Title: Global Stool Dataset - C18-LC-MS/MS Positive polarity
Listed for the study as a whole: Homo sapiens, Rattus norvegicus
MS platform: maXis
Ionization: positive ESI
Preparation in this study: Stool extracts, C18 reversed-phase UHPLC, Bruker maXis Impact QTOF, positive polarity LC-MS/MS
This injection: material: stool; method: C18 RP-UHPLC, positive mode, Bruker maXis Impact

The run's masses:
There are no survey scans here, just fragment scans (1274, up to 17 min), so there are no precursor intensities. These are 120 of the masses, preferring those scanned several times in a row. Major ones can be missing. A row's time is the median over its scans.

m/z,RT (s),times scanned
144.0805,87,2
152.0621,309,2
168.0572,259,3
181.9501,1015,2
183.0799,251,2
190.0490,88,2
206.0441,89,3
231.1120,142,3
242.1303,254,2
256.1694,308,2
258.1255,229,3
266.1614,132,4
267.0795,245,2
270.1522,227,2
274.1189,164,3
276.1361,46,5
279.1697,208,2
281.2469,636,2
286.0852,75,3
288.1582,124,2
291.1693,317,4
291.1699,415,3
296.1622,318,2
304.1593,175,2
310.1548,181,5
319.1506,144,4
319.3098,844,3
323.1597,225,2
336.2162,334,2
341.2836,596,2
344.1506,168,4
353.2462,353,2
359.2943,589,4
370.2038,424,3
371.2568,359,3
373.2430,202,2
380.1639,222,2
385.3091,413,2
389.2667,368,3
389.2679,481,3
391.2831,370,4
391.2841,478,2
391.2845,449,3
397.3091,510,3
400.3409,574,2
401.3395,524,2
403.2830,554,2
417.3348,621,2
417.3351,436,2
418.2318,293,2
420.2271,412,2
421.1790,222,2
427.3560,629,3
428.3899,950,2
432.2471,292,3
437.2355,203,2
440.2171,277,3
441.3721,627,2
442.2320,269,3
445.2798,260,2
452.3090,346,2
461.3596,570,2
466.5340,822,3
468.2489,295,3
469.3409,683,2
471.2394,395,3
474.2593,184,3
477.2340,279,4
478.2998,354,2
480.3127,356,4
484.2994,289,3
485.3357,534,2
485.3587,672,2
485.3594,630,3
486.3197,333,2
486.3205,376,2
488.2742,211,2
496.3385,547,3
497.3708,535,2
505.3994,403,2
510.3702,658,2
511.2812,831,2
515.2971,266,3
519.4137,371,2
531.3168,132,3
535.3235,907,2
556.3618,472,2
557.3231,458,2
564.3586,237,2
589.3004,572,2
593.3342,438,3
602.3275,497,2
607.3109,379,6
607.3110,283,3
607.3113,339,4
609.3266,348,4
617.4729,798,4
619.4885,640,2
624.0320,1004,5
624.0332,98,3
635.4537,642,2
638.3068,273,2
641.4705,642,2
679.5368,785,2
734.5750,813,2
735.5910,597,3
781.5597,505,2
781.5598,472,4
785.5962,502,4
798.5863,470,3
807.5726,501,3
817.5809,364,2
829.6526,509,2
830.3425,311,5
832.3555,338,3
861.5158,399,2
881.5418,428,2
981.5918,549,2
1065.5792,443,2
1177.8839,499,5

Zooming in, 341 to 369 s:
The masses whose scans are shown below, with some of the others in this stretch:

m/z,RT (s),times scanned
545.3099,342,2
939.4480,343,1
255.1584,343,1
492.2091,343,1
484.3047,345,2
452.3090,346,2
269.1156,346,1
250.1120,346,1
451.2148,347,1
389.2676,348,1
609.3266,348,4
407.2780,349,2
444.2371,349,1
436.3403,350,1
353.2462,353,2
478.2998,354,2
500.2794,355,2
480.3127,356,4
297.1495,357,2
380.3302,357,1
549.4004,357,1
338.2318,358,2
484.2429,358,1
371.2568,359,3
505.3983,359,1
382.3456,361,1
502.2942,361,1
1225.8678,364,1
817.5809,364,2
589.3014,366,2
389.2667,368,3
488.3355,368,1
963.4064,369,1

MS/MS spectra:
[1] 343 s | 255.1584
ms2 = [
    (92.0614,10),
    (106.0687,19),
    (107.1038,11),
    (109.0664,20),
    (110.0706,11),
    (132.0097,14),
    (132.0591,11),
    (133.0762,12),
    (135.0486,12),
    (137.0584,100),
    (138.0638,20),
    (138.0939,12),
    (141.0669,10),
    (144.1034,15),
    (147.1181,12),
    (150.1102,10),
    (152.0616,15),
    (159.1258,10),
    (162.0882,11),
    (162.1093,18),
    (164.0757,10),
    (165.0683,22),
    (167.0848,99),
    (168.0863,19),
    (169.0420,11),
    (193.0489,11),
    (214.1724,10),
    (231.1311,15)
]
Fragments with one fitting formula: 110.0706 C5H8N3+. Formula: undetermined. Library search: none.

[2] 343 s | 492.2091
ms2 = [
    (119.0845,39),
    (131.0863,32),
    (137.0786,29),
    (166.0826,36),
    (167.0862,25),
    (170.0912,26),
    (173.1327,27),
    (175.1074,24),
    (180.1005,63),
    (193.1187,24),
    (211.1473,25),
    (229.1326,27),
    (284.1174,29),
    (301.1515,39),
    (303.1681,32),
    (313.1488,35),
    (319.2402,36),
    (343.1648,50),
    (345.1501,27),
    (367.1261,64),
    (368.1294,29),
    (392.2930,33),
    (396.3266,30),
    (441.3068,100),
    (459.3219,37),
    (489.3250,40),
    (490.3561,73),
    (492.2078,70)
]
Fragments with one fitting formula: 173.1327 C13H17+, 170.0912 C7H12N3O2+, 119.0845 C9H11+. Formula: undetermined. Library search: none.

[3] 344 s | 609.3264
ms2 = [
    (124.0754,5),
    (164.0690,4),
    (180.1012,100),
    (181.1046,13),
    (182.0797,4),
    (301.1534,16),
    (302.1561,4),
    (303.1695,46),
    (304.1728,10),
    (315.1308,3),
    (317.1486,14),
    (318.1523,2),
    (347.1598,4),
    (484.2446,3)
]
C33H45N4O7+; most likely C33H44N4O7 as [M+H]+. No structure assigned. Confidence 0.85. Likely class: Tetrapyrroles and derivatives.
Peak assignments:
- 124.0754 C7H10NO+
- 180.1012 C10H14NO2+
- 301.1534 C17H21N2O3+
- 303.1695 C17H23N2O3+
- 317.1486 C17H21N2O4+
- 347.1598 C18H23N2O5+

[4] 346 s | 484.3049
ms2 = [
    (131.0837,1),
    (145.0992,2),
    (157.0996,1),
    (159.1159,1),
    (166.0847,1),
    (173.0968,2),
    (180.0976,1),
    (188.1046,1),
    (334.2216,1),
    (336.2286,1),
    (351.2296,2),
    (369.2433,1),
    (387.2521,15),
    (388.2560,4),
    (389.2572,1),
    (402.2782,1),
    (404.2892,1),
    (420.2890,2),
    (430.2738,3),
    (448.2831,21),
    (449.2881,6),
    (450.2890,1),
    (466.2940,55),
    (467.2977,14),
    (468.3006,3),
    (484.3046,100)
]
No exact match. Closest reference: PGB1, CCCCCC(O)C=CC1=C(CCCCCCC(=O)O)C(=O)CC1 ([M+H]+ 337.2373), shifted by +147.0684 (+C9H9NO). (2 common, 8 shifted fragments) Ion C29H42NO5+, neutral C29H41NO5. The formula is firmer than the structure.
Peak assignments:
- 159.1159 C12H15+
- 402.2782 C28H36NO+
- 420.2890 C28H38NO2+
- 430.2738 C29H36NO2+
- 448.2831 C29H38NO3+
- 466.2940 C29H40NO4+
- 484.3046 C29H42NO5+ precursor

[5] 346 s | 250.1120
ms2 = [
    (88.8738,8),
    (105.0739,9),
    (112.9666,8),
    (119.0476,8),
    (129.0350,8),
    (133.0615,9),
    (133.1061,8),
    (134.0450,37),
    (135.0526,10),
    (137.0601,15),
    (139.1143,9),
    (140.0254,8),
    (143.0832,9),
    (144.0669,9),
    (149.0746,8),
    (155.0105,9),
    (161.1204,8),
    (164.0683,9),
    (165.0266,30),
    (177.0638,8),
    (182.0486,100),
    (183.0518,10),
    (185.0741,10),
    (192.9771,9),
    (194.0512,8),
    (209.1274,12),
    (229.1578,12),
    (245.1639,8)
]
C11H16N5S+; most likely C11H15N5S as [M+H]+. No structure assigned. Confidence 0.89. Likely class: Imidazopyrimidines. A better scan would help confirm this.
Peak assignments:
- 134.0450 C5H4N5+
- 182.0486 C6H8N5S+
Possible structures for C11H15N5S [M+H]+ (probability):
- 0.28 N-(3-methylbut-2-enyl)-2-methylsulfanyl-7H-purin-6-amine, CSc1nc(NCC=C(C)C)c2[nH]cnc2n1
- 0.72 not listed

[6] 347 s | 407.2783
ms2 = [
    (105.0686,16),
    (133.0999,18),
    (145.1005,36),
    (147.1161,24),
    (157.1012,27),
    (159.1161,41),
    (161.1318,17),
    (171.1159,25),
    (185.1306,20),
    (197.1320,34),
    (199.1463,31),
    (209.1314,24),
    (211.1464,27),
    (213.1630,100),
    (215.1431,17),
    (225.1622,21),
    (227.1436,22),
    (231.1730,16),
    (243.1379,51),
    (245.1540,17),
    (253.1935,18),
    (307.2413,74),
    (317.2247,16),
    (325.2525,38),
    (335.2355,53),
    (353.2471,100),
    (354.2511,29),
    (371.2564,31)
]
C24H38O5, seen as [M+H]+. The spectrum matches 3-alpha-7-beta-12-keto, CC(CCC(=O)O)C1CCC2C3C(O)CC4CC(O)CCC4(C)C3CC(=O)C12C (MSI level 2).
Peak assignments:
- 105.0686 C8H9+
- 133.0999 C10H13+
- 145.1005 C11H13+
- 147.1161 C11H15+
- 157.1012 C12H13+
- 159.1161 C12H15+
- 161.1318 C12H17+
- 171.1159 C13H15+
- 185.1306 C14H17+
- 197.1320 C15H17+
- 199.1463 C15H19+
- 209.1314 C16H17+
- 211.1464 C16H19+
- 213.1630 C16H21+
- 231.1730 C16H23O+
- 245.1540 C16H21O2+
- 307.2413 C23H31+
- 317.2247 C24H29+
- 325.2525 C23H33O+
- 335.2355 C24H31O+
- 353.2471 C24H33O2+
- 371.2564 C24H35O3+

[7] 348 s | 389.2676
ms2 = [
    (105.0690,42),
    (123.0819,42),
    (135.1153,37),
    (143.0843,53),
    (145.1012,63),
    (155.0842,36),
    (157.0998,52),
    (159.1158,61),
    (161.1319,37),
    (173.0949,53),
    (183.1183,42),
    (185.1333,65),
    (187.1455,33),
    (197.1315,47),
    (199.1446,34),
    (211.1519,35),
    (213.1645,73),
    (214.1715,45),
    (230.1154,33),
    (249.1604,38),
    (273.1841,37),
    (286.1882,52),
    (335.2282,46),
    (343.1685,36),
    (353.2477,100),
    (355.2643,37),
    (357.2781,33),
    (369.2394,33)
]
Appears at about the same time as scan 6, and the two masses fit one molecule, C24H38O5, as [M+H]+ there and [M+H-H2O]+ here. The ion is then C24H37O4+.

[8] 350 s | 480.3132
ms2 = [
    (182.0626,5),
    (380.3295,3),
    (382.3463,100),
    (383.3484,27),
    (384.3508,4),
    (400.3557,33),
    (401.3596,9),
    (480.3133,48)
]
C27H46NO4S+; most likely C27H45NO4S as [M+H]+. No structure assigned. Confidence 0.79. Likely class: Steroids and steroid derivatives.
Peak assignments:
- 182.0626 C9H12NOS+
- 382.3463 C27H44N+
- 400.3557 C27H46NO+
- 480.3133 C27H46NO4S+ precursor

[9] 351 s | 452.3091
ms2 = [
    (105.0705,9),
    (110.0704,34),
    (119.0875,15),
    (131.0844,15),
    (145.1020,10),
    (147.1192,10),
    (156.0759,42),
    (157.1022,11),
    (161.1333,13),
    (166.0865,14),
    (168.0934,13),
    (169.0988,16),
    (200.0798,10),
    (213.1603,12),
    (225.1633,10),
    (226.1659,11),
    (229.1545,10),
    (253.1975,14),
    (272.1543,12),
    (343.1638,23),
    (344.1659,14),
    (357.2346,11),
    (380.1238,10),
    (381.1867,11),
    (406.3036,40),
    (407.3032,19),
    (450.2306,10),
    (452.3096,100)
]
C24H42N3O5+; most likely C24H41N3O5 as [M+H]+. No structure assigned. A better scan would help confirm this. Confidence 0.72.
Peak assignments:
- 105.0705 C8H9+
- 110.0704 C5H8N3+
- 131.0844 C10H11+
- 156.0759 C6H10N3O2+
- 166.0865 C9H12NO2+
- 168.0934 C13H12+•
- 200.0798 C11H10N3O+
- 225.1633 C17H21+
- 229.1545 C11H21N2O3+
- 357.2346 C18H33N2O5+
- 406.3036 C23H40N3O3+
- 452.3096 C24H42N3O5+ precursor

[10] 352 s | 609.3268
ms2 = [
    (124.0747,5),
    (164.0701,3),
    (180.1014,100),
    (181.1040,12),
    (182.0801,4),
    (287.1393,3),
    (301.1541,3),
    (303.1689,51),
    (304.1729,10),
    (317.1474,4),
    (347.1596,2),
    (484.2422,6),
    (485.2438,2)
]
C33H45N4O7+; most likely C33H44N4O7 as [M+H]+. No structure assigned. Confidence 0.87.
Peak assignments:
- 124.0747 C7H10NO+
- 180.1014 C10H14NO2+
- 182.0801 C9H12NO3+
- 303.1689 C17H23N2O3+
- 484.2422 C26H34N3O6+

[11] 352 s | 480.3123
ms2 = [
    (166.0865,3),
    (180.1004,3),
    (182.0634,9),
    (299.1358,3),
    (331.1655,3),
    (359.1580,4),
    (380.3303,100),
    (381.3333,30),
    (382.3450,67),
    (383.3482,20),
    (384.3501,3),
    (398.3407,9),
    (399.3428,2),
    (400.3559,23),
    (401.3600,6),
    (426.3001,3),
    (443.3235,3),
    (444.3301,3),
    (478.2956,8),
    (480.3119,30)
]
C27H46NO4S+; most likely C27H45NO4S as [M+H]+. No structure assigned. A better scan would help confirm this. Confidence 0.74.
Peak assignments:
- 182.0634 C9H12NOS+
- 380.3303 C27H42N+
- 382.3450 C27H44N+
- 398.3407 C27H44NO+
- 400.3559 C27H46NO+
- 480.3119 C27H46NO4S+ precursor

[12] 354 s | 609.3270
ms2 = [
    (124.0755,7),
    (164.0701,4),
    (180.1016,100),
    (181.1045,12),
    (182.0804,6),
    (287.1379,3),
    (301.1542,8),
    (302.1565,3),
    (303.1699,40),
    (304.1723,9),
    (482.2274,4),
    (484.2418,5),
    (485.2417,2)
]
C33H45N4O7+; most likely C33H44N4O7 as [M+H]+. No structure assigned. Confidence 0.87. Likely class: Tetrapyrroles and derivatives.
Peak assignments:
- 124.0755 C7H10NO+
- 164.0701 C9H10NO2+
- 180.1016 C10H14NO2+
- 182.0804 C9H12NO3+
- 301.1542 C17H21N2O3+
- 303.1699 C17H23N2O3+
- 484.2418 C26H34N3O6+

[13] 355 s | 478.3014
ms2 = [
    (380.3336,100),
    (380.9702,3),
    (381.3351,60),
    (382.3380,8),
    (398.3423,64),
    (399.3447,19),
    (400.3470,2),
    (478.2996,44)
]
Ion formula probably C27H44NO4S+. Confidence 0.63. Likely class: Steroids and steroid derivatives.
Peak assignments:
- 381.3351 C27H43N+•
- 398.3423 C27H44NO+
- 478.2996 C27H44NO4S+ precursor

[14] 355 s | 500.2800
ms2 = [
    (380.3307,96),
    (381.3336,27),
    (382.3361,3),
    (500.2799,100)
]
Ion formula probably C27H43NNaO4S+.

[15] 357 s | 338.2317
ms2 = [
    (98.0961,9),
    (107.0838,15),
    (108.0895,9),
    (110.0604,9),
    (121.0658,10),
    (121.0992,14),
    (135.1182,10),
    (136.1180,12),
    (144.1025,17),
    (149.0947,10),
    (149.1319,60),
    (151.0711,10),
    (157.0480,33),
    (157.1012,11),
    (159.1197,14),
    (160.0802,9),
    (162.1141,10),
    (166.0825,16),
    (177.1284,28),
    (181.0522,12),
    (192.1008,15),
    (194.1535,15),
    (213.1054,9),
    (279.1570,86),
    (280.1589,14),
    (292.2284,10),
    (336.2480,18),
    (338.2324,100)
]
Ion formula probably C19H32NO4+. A better scan would help confirm this. Confidence 0.86.
Peak assignments:
- 98.0961 C6H12N+
- 110.0604 C6H8NO+
- 149.0947 C10H13O+
- 149.1319 C11H17+
- 157.0480 C7H9O4+
- 157.1012 C12H13+
- 192.1008 C11H14NO2+
- 194.1535 C12H20NO+
- 279.1570 C16H23O4+
- 338.2324 C19H32NO4+ precursor

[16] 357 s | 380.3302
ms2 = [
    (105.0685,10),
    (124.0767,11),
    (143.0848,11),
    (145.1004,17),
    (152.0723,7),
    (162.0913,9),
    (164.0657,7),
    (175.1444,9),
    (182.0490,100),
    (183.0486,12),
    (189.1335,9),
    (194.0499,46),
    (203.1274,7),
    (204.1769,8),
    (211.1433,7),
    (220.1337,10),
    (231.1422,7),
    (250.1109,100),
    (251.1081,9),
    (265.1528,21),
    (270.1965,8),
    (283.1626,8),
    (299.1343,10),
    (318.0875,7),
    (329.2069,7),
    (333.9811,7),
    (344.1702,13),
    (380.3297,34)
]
Fragments with one fitting formula: 145.1004 C11H13+, 143.0848 C11H11+. Formula: undetermined. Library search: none.

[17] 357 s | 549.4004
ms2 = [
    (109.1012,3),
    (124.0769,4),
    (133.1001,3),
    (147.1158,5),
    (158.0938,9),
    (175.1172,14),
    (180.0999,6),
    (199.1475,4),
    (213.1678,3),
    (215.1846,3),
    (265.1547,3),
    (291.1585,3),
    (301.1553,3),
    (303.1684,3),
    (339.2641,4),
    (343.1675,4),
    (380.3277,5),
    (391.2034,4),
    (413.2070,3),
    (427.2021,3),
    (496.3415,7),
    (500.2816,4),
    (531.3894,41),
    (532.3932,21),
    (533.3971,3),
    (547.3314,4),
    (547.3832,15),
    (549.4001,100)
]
Ion formula probably C30H53N4O5+. Confidence 0.56.
Peak assignments:
- 109.1012 C8H13+
- 133.1001 C10H13+
- 147.1158 C11H15+
- 175.1172 C6H15N4O2+
- 180.0999 C8H12N4O+•
- 199.1475 C15H19+
- 215.1846 C10H23N4O+
- 265.1547 C14H21N2O3+
- 303.1684 C17H23N2O3+
- 339.2641 C19H35N2O3+
- 531.3894 C30H51N4O4+
- 532.3932 C30H52N4O4+•
- 549.4001 C30H53N4O5+ precursor

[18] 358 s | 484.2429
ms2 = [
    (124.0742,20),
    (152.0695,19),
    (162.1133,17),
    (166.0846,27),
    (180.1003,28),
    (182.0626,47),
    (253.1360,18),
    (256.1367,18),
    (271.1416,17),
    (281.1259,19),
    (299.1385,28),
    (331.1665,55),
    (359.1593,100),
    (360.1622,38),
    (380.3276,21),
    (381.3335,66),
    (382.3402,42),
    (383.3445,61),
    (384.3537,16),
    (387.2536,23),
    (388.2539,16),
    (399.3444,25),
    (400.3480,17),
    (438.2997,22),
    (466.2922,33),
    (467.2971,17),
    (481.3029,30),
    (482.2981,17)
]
Composition C26H34N3O6+; not identified further. A better scan would help confirm this.

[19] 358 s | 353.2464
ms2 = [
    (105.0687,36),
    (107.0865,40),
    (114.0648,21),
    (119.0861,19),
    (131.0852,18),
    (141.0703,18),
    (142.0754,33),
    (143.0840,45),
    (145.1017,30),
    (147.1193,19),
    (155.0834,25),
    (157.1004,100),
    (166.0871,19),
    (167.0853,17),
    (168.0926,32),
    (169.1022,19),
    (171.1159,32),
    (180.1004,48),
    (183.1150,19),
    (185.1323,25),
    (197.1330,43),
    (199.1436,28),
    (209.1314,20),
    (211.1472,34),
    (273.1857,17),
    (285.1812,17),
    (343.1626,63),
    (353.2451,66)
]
Composition C24H33O2+; not identified further. Another ion of the same compound would help confirm this.

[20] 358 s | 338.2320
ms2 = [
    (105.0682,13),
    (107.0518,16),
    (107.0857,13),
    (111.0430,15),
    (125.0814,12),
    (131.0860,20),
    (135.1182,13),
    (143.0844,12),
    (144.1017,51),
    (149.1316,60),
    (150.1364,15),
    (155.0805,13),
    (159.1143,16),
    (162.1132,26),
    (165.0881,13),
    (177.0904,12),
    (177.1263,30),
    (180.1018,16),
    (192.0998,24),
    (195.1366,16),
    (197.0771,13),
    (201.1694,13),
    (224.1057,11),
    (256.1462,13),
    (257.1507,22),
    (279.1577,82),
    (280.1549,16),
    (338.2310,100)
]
Ion formula probably C19H32NO4+.

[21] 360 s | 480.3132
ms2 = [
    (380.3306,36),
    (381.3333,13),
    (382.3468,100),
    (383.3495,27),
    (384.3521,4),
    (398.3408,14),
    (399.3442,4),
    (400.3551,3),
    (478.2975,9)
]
Ion formula probably C27H46NO4S+. A better scan would help confirm this. Confidence 0.76.
Peak assignments:
- 382.3468 C27H44N+
- 398.3408 C27H44NO+

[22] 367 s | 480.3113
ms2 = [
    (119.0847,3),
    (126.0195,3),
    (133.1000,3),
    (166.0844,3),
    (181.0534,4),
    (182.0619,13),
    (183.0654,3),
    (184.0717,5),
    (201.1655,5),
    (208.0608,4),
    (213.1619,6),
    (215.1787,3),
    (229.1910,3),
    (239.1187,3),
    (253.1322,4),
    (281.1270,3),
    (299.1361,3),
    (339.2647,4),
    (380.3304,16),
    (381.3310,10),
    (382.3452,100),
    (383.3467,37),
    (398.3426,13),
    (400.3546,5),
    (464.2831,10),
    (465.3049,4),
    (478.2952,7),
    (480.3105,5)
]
Ion formula probably C27H46NO4S+. A better scan would help confirm this. Confidence 0.64.
Peak assignments:
- 182.0619 C9H12NOS+
- 201.1655 C12H25S+
- 213.1619 C16H21+
- 339.2647 C24H35O+
- 380.3304 C27H42N+
- 382.3452 C27H44N+
- 398.3426 C27H44NO+
- 400.3546 C27H46NO+
- 464.2831 C26H42NO4S+
- 480.3105 C27H46NO4S+ precursor

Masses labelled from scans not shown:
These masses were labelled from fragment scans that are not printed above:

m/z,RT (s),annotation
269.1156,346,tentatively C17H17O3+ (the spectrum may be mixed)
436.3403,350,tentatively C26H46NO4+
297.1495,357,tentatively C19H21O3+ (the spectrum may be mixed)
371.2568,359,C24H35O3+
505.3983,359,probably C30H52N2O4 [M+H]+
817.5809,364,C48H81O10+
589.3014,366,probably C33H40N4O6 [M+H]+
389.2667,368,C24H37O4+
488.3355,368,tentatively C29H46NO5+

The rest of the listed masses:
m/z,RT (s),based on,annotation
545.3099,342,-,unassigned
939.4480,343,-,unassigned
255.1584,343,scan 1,unassigned
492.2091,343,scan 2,unassigned
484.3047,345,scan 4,probably C29H41NO5 [M+H]+
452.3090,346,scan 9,probably C24H41N3O5 [M+H]+
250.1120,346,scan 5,probably C11H15N5S [M+H]+
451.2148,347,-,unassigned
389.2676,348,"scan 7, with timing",probably [M+H-H2O]+ of the molecule that gives 407.2780 (putatively 3-alpha-7-beta-12-keto)
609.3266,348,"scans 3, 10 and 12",probably C33H44N4O7 [M+H]+
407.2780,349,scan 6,"putatively 3-alpha-7-beta-12-keto, C24H38O5 [M+H]+"
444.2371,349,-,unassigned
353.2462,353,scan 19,probably C24H33O2+
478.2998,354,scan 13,tentatively C27H44NO4S+
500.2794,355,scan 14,tentatively C27H43NNaO4S+
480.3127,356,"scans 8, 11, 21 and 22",probably C27H45NO4S [M+H]+
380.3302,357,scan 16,unassigned
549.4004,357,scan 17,tentatively C30H53N4O5+
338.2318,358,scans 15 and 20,tentatively C19H32NO4+
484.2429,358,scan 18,probably C26H34N3O6+
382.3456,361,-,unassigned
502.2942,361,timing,probably [M+Na]+ of the molecule that gives 480.3127 (C27H45NO4S)
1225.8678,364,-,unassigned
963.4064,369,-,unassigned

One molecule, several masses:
- At 349 s, 2 masses probably come from one molecule, putatively 3-alpha-7-beta-12-keto (C24H38O5): 407.2780 [M+H]+ and 389.2676 [M+H-H2O]+.
- At 356 s, 2 masses probably come from one molecule, C27H45NO4S: 480.3127 [M+H]+ and 502.2942 [M+Na]+.